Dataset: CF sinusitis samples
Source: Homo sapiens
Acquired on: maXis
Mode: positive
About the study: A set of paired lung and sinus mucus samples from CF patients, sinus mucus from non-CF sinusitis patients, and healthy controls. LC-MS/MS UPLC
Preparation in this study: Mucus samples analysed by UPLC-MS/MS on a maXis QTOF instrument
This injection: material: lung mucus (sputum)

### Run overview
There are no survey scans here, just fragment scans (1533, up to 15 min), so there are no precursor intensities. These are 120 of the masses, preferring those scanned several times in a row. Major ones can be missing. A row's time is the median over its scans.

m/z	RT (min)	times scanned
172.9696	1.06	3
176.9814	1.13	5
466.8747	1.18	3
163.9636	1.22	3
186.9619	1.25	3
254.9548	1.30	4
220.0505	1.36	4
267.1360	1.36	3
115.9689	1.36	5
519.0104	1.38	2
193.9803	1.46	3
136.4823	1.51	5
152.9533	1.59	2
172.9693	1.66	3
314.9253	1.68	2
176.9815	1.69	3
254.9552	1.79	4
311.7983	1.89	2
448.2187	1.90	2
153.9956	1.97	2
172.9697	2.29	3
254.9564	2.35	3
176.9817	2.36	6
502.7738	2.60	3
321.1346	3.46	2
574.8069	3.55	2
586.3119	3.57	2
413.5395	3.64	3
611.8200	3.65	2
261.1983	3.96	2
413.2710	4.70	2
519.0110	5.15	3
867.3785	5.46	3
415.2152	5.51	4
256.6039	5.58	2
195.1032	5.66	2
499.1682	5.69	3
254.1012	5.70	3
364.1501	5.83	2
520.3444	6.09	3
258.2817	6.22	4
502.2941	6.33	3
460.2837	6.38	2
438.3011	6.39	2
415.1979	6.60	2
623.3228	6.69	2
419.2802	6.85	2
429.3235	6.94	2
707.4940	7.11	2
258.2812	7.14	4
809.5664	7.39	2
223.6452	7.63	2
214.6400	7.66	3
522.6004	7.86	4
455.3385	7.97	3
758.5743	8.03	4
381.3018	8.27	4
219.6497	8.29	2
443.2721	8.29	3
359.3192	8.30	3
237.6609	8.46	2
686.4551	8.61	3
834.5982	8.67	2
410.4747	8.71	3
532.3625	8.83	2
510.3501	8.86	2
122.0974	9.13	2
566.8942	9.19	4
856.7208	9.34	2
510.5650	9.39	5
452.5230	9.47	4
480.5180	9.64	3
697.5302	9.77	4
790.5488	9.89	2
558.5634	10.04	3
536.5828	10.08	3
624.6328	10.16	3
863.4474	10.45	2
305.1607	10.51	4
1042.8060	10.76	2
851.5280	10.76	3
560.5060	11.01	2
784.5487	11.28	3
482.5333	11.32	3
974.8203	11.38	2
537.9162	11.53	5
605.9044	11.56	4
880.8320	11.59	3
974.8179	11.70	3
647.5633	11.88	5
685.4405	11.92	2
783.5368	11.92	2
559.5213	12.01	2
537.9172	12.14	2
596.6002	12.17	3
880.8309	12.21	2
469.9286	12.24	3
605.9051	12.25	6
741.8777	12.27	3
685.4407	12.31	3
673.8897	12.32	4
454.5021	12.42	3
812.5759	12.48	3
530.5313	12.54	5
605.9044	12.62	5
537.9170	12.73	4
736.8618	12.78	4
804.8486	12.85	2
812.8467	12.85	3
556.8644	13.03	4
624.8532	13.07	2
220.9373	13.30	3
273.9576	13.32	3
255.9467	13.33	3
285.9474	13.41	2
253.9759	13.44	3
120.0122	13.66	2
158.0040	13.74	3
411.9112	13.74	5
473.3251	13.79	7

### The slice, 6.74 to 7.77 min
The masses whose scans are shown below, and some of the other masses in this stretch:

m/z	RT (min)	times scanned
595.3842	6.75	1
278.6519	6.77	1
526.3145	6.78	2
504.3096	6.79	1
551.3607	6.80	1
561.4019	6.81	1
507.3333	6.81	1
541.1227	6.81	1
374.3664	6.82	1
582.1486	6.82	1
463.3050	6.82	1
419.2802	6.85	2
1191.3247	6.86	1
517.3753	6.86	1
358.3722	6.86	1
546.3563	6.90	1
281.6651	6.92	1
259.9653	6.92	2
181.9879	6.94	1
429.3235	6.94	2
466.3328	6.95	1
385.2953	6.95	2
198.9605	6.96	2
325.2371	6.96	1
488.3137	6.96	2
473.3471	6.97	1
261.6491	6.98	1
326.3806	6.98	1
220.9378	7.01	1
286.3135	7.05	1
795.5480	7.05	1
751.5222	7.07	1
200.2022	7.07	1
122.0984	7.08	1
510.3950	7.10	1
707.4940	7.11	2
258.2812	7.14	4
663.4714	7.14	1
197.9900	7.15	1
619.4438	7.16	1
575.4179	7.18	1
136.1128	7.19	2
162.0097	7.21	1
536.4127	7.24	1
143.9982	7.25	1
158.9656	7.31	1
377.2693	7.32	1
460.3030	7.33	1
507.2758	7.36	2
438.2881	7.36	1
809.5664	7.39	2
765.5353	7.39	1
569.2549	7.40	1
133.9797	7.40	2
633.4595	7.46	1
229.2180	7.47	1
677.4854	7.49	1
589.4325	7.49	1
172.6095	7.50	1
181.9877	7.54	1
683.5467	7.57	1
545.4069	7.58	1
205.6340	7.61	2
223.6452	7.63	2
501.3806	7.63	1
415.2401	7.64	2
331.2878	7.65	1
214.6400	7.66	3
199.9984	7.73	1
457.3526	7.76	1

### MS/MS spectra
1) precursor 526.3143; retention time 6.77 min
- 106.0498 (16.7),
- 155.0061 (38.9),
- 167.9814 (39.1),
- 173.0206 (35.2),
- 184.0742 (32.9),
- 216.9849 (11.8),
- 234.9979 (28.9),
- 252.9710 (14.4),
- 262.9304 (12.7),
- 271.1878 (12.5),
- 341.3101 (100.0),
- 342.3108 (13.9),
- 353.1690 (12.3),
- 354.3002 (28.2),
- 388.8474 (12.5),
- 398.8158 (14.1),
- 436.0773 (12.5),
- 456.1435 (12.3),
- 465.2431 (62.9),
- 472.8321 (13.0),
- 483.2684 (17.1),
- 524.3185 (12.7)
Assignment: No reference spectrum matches. No confident formula.

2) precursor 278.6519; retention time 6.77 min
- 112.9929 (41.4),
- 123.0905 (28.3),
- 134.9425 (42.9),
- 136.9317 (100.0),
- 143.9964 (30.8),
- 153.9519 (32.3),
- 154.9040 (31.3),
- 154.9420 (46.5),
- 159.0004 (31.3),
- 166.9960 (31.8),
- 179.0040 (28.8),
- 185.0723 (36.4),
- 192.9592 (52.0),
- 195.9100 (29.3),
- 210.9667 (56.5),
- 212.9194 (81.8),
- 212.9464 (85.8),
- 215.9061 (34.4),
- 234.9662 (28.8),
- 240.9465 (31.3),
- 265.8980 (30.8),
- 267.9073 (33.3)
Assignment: Reads as inorganic or metal-containing ion. Confidence 0.65.

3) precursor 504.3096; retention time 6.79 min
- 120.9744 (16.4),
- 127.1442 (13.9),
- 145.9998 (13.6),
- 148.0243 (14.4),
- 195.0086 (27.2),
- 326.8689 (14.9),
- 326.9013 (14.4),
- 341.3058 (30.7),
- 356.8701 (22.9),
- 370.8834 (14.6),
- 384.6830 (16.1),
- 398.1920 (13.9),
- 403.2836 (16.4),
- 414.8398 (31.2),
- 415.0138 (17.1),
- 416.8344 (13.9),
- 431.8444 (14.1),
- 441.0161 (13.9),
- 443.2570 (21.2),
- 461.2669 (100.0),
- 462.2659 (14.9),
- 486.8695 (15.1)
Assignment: A weak lead: LPE 18:0, C23H48NO7P, [M+Na]+. Some main peaks are unassigned, so the spectrum may be mixed.

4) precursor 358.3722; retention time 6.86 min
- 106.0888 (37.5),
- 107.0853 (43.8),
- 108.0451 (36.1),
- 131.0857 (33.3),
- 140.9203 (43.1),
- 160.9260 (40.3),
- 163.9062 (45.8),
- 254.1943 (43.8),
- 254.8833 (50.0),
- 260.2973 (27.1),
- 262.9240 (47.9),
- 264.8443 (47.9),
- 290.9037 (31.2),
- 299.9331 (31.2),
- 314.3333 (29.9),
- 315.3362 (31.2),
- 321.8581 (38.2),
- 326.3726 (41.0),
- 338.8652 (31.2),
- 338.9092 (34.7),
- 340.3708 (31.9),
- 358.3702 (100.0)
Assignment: Ion formula probably C22H48NO2+. This scan alone may not settle the call. Some main peaks are unassigned, so the spectrum may be mixed.

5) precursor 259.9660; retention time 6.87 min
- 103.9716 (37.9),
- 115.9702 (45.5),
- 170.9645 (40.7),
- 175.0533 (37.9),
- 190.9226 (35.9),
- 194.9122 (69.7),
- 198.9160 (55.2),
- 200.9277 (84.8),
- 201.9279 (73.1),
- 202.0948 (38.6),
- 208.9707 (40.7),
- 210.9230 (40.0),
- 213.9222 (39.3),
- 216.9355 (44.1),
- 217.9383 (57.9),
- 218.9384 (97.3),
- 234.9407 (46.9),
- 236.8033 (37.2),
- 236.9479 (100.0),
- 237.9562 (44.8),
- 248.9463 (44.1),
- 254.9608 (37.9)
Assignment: Reads as inorganic or metal-containing ion. Confidence 0.65.

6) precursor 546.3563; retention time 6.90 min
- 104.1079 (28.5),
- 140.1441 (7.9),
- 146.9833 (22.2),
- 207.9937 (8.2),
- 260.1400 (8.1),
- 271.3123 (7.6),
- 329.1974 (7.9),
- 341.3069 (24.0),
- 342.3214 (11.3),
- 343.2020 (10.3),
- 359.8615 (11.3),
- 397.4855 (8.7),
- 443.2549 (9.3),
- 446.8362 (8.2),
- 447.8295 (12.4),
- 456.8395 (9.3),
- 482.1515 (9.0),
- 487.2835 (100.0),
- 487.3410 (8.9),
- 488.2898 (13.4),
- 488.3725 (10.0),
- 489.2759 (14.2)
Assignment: Likely the lipid LPC 18:0 (C26H54NO7P, [M+Na]+). Confidence 0.77.
Peak formulas, by exact mass:
  104.1079 C5H14NO+
  140.1441 C9H18N+
  146.9833 C2H5NaO4P+
  260.1400 C10H24NNaO3P+
  341.3069 C21H41O3+
  343.2020 C16H33NaO4P+
  443.2549 C21H41NaO6P+ (C5H13NO lost)
  487.2835 C23H45NaO7P+ (C3H9N lost)

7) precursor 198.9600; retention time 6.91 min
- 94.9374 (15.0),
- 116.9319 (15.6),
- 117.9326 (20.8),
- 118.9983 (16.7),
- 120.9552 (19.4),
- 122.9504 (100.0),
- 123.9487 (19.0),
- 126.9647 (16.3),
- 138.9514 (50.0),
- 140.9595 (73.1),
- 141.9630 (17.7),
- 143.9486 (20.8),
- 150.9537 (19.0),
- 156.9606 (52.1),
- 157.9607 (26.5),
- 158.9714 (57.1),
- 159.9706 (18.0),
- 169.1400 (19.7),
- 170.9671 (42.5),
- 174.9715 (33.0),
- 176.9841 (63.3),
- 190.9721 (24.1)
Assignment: Reads as inorganic or metal-containing ion. Confidence 0.80.

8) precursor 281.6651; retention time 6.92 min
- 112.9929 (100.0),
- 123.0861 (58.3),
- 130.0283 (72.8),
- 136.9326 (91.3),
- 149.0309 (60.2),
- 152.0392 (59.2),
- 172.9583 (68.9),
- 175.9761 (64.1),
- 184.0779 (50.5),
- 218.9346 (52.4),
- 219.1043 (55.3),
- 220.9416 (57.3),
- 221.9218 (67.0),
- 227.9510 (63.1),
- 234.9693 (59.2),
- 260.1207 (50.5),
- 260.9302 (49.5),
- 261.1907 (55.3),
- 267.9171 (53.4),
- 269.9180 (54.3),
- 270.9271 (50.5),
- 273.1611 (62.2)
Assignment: Reads as inorganic or metal-containing ion. Confidence 0.65.

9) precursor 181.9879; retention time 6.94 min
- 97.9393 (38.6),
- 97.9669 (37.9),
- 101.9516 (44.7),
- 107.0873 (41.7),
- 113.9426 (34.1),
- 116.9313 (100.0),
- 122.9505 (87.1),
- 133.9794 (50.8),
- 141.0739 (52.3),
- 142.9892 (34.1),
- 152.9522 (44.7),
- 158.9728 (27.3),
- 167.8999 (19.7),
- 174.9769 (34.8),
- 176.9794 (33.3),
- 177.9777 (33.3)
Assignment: Reads as inorganic or metal-containing ion. Confidence 0.65.

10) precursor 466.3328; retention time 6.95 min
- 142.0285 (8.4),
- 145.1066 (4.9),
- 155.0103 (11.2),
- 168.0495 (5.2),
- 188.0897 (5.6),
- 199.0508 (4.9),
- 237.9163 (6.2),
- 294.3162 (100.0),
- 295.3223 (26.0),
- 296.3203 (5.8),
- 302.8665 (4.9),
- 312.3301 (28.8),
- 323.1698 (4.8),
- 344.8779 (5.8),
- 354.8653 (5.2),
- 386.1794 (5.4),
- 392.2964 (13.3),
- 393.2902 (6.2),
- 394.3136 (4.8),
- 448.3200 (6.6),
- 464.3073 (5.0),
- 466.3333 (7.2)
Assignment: A weak lead: LPE O-18:1, C23H48NO6P, [M+H]+. This scan alone may not settle the call. Confidence 0.68.
Peak formulas, by exact mass:
  155.0103 C3H8O5P+
  294.3162 C20H40N+ (C3H9O6P lost)
  392.2964 C20H43NO4P+ (C3H6O2 lost)
  448.3200 C23H47NO5P+ (H2O lost)
  466.3333 precursor

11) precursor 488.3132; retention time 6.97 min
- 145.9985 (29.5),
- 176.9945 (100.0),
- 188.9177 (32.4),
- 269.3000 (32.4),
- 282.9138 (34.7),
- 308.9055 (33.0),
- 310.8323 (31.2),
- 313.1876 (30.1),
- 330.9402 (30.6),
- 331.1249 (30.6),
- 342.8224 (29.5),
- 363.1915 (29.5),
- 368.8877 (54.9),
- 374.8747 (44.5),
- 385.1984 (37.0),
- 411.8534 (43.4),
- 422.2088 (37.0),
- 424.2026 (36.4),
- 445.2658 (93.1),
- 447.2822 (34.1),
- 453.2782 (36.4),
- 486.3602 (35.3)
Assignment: Appears at about the same time as scan 10, and together they fit one molecule, C23H48NO6P, as [M+H]+ there and [M+Na]+ here. That would make the ion C23H48NNaO6P+.

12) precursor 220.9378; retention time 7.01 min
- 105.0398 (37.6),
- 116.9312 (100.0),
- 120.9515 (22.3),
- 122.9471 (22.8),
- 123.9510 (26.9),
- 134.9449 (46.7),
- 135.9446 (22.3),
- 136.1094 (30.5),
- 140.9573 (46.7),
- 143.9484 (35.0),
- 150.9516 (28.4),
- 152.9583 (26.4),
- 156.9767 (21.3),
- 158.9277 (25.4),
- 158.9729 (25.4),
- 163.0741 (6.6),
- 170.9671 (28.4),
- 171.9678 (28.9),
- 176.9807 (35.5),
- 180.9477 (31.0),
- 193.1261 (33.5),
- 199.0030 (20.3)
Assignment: Reads as inorganic or metal-containing ion. Confidence 0.65.

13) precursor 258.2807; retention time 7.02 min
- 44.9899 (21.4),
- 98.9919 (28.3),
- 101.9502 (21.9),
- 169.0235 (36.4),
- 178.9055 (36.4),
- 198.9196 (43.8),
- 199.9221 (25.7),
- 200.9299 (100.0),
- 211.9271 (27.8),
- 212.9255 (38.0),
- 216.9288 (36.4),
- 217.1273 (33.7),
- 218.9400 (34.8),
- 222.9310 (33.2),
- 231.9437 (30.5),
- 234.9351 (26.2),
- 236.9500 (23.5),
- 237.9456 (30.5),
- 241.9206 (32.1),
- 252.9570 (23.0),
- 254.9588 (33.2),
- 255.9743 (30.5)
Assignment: Ion formula probably C16H36NO+. Some main peaks are unassigned, so the spectrum may be mixed.

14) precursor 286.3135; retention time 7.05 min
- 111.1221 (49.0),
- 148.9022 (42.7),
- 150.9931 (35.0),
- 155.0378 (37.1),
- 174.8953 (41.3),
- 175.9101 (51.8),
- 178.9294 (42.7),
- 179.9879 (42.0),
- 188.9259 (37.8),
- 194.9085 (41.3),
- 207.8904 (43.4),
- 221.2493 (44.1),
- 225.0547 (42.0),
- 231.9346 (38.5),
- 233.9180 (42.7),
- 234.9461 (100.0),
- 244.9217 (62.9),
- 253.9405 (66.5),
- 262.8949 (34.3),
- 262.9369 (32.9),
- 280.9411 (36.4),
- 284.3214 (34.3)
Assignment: Ion formula probably C18H40NO+. This scan alone may not settle the call. Some main peaks are unassigned, so the spectrum may be mixed.

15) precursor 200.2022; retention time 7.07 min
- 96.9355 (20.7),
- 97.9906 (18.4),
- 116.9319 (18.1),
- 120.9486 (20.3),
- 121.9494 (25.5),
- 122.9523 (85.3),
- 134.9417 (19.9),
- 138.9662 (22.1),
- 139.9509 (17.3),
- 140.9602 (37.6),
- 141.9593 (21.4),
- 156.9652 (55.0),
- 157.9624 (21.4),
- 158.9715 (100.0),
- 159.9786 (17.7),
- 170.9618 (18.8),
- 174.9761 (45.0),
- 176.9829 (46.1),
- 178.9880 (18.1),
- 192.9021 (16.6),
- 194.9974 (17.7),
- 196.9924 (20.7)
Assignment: Ion formula probably C12H26NO+. Some main peaks are unassigned, so the spectrum may be mixed.

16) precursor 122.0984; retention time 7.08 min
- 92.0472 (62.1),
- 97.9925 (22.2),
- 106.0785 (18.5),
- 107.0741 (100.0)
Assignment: C8H12N+; most likely C8H11N as [M+H]+. No structure assigned. Confidence 0.86.
Peak formulas, by exact mass:
  106.0785 C8H10+•
  107.0741 C7H9N+•
Chance of each structure for C8H11N [M+H]+:
  N,N-Dimethylaniline, CN(C)c1ccccc1 (36%)
  2,4,6-Trimethylpyridine, Cc1cc(C)nc(C)c1 (3%)
  not listed (61%)

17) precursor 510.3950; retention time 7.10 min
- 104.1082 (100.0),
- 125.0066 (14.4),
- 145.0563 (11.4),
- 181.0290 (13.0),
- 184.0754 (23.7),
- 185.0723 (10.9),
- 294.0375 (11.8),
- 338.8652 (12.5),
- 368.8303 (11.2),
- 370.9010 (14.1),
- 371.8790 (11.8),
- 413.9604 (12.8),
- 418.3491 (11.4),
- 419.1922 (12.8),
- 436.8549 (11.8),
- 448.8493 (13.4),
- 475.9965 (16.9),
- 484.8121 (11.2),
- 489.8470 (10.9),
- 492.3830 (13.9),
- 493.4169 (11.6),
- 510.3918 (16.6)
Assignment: C26H57NO6P+; most likely C26H56NO6P as [M+H]+. No structure assigned.

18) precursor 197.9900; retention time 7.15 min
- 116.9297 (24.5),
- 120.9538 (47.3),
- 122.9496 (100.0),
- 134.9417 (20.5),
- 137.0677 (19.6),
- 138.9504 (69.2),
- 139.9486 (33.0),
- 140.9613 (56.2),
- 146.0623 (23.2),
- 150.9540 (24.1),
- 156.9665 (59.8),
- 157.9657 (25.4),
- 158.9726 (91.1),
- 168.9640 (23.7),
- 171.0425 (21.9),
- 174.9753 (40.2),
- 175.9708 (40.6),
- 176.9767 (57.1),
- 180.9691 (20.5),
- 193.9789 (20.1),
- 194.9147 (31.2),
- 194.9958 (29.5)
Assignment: Reads as inorganic or metal-containing ion. Confidence 0.65.

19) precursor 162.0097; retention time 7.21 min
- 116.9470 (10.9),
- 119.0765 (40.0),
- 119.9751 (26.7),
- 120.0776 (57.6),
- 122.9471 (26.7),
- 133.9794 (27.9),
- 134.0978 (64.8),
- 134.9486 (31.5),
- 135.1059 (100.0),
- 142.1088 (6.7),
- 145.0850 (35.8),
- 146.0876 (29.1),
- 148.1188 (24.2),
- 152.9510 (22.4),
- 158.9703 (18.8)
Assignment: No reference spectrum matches. No confident formula.

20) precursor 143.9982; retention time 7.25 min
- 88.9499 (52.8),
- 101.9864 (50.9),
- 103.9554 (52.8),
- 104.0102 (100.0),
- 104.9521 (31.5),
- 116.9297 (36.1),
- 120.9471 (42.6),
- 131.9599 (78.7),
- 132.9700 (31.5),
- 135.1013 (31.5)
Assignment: Reads as inorganic or metal-containing ion. Confidence 0.65.

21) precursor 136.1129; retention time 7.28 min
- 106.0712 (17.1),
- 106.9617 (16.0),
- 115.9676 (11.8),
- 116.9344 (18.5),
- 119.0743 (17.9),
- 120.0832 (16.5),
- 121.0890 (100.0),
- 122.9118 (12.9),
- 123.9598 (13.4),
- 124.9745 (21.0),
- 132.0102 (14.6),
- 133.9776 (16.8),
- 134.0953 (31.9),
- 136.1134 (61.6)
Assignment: The ion is C9H14N+. This scan alone may not settle the call.

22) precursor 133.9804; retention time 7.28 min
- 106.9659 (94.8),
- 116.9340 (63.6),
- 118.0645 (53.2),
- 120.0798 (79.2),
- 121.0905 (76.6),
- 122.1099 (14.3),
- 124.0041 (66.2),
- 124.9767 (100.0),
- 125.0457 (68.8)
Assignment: Reads as inorganic or metal-containing ion. This scan alone may not settle the call. Confidence 0.62.

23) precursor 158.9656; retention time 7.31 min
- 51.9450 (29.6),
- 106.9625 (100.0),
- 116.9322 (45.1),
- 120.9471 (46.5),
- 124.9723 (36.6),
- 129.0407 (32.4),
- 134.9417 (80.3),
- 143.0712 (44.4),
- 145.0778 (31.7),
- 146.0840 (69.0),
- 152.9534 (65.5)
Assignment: Reads as salt cluster ion. Confidence 0.65.

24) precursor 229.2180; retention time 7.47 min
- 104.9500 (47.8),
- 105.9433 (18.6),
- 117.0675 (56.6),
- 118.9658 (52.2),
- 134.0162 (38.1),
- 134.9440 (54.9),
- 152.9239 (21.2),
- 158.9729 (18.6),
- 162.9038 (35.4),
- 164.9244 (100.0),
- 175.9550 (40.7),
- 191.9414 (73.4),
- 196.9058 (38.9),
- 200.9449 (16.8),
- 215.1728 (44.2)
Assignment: Ion formula probably C14H29O2+. Some main peaks are unassigned, so the spectrum may be mixed.

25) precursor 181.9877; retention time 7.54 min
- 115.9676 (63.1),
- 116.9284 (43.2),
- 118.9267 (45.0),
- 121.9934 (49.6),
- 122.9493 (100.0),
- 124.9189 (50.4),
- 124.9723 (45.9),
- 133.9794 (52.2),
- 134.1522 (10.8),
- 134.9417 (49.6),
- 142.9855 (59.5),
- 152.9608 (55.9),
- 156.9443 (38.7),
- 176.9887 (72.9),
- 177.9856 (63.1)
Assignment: Reads as inorganic or metal-containing ion. Confidence 0.65.

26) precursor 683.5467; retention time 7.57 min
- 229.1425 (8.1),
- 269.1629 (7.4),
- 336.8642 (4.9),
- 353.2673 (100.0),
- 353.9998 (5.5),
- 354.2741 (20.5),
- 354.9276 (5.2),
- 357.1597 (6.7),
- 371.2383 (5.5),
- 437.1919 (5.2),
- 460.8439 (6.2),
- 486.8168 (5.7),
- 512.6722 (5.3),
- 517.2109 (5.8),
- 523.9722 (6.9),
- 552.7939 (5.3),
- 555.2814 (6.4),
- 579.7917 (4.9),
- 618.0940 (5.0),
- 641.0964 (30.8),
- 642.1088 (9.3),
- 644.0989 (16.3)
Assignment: A weak lead: MG 16:0, C19H38O4, [2M+Na]+. Another ion of the same compound would help confirm this. Confidence 0.50.
Peak formulas, by exact mass:
  229.1425 C10H22NaO4+
  353.2673 C19H38NaO4+

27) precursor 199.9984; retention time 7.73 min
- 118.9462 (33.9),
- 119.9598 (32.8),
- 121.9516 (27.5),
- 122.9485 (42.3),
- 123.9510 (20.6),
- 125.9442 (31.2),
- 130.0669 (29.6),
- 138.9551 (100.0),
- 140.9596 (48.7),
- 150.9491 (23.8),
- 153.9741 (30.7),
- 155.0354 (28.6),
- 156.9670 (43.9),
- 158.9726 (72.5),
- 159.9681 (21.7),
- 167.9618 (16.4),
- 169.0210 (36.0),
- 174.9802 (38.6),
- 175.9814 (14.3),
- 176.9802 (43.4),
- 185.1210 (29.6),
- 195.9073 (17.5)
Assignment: Reads as inorganic or metal-containing ion. Confidence 0.65.

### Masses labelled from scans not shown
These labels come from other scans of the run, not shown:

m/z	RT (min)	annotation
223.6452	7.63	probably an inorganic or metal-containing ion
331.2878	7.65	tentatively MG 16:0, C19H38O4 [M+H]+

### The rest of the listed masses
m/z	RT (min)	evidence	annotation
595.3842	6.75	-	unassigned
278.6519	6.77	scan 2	probably an inorganic or metal-containing ion
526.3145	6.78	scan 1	unassigned
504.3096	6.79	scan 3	tentatively LPE 18:0, C23H48NO7P [M+Na]+ (the spectrum may be mixed)
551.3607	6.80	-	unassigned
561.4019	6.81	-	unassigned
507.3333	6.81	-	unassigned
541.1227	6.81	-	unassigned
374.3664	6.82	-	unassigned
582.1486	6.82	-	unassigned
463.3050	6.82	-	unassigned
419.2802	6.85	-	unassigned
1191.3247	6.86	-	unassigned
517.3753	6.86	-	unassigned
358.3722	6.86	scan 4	tentatively C22H48NO2+ (the spectrum may be mixed)
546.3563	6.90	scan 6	likely LPC 18:0, C26H54NO7P [M+Na]+
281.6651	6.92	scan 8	probably an inorganic or metal-containing ion
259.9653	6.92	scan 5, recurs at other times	probably an inorganic or metal-containing ion (perhaps background, or a peak's tail)
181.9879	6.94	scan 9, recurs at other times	probably an inorganic or metal-containing ion (perhaps background, or a peak's tail)
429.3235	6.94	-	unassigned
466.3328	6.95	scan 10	tentatively LPE O-18:1, C23H48NO6P [M+H]+
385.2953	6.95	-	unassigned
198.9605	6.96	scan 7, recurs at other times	probably an inorganic or metal-containing ion (perhaps background, or a peak's tail)
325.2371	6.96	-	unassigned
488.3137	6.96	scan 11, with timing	probably [M+Na]+ of the molecule that gives 466.3328 (tentatively LPE O-18:1)
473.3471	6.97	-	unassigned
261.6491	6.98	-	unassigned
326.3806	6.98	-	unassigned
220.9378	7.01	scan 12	probably an inorganic or metal-containing ion
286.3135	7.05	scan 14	tentatively C18H40NO+ (the spectrum may be mixed)
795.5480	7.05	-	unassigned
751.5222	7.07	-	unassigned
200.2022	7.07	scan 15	tentatively C12H26NO+ (the spectrum may be mixed)
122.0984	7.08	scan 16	probably C8H11N [M+H]+
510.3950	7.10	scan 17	probably C26H56NO6P [M+H]+
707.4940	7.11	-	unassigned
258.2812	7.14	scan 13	tentatively C16H36NO+ (the spectrum may be mixed)
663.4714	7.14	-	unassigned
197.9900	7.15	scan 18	probably an inorganic or metal-containing ion
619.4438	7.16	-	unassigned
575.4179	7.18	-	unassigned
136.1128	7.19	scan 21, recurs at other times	probably C9H14N+ (perhaps background, or a peak's tail)
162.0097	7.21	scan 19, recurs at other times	unassigned (perhaps background, or a peak's tail)
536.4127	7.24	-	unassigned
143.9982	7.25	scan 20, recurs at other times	probably an inorganic or metal-containing ion (perhaps background, or a peak's tail)
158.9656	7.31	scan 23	probably a salt cluster ion
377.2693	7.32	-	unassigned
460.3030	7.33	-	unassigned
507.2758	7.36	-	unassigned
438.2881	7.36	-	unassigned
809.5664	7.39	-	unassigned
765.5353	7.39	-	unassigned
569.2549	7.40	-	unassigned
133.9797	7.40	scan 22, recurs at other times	probably an inorganic or metal-containing ion (perhaps background, or a peak's tail)
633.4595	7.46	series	likely an ethoxylated polymer, one of a series 44.026 Da apart in neutral mass
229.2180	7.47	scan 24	tentatively C14H29O2+ (the spectrum may be mixed)
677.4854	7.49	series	likely an ethoxylated polymer, one of a series 44.026 Da apart in neutral mass
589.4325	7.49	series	likely an ethoxylated polymer, one of a series 44.026 Da apart in neutral mass
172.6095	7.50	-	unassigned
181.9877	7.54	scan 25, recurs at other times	probably an inorganic or metal-containing ion (perhaps background, or a peak's tail)
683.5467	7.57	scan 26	tentatively MG 16:0, C19H38O4 [2M+Na]+
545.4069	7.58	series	likely an ethoxylated polymer, one of a series 44.026 Da apart in neutral mass
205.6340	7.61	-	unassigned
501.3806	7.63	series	likely an ethoxylated polymer, one of a series 44.026 Da apart in neutral mass
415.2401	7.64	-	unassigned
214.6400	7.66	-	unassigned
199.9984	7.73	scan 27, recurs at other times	probably an inorganic or metal-containing ion (perhaps background, or a peak's tail)
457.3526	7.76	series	likely an ethoxylated polymer, one of a series 44.026 Da apart in neutral mass

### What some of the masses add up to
- At 6.95 min, 2 masses probably come from one molecule, tentatively LPE O-18:1 (C23H48NO6P): 466.3328 [M+H]+ and 488.3137 [M+Na]+.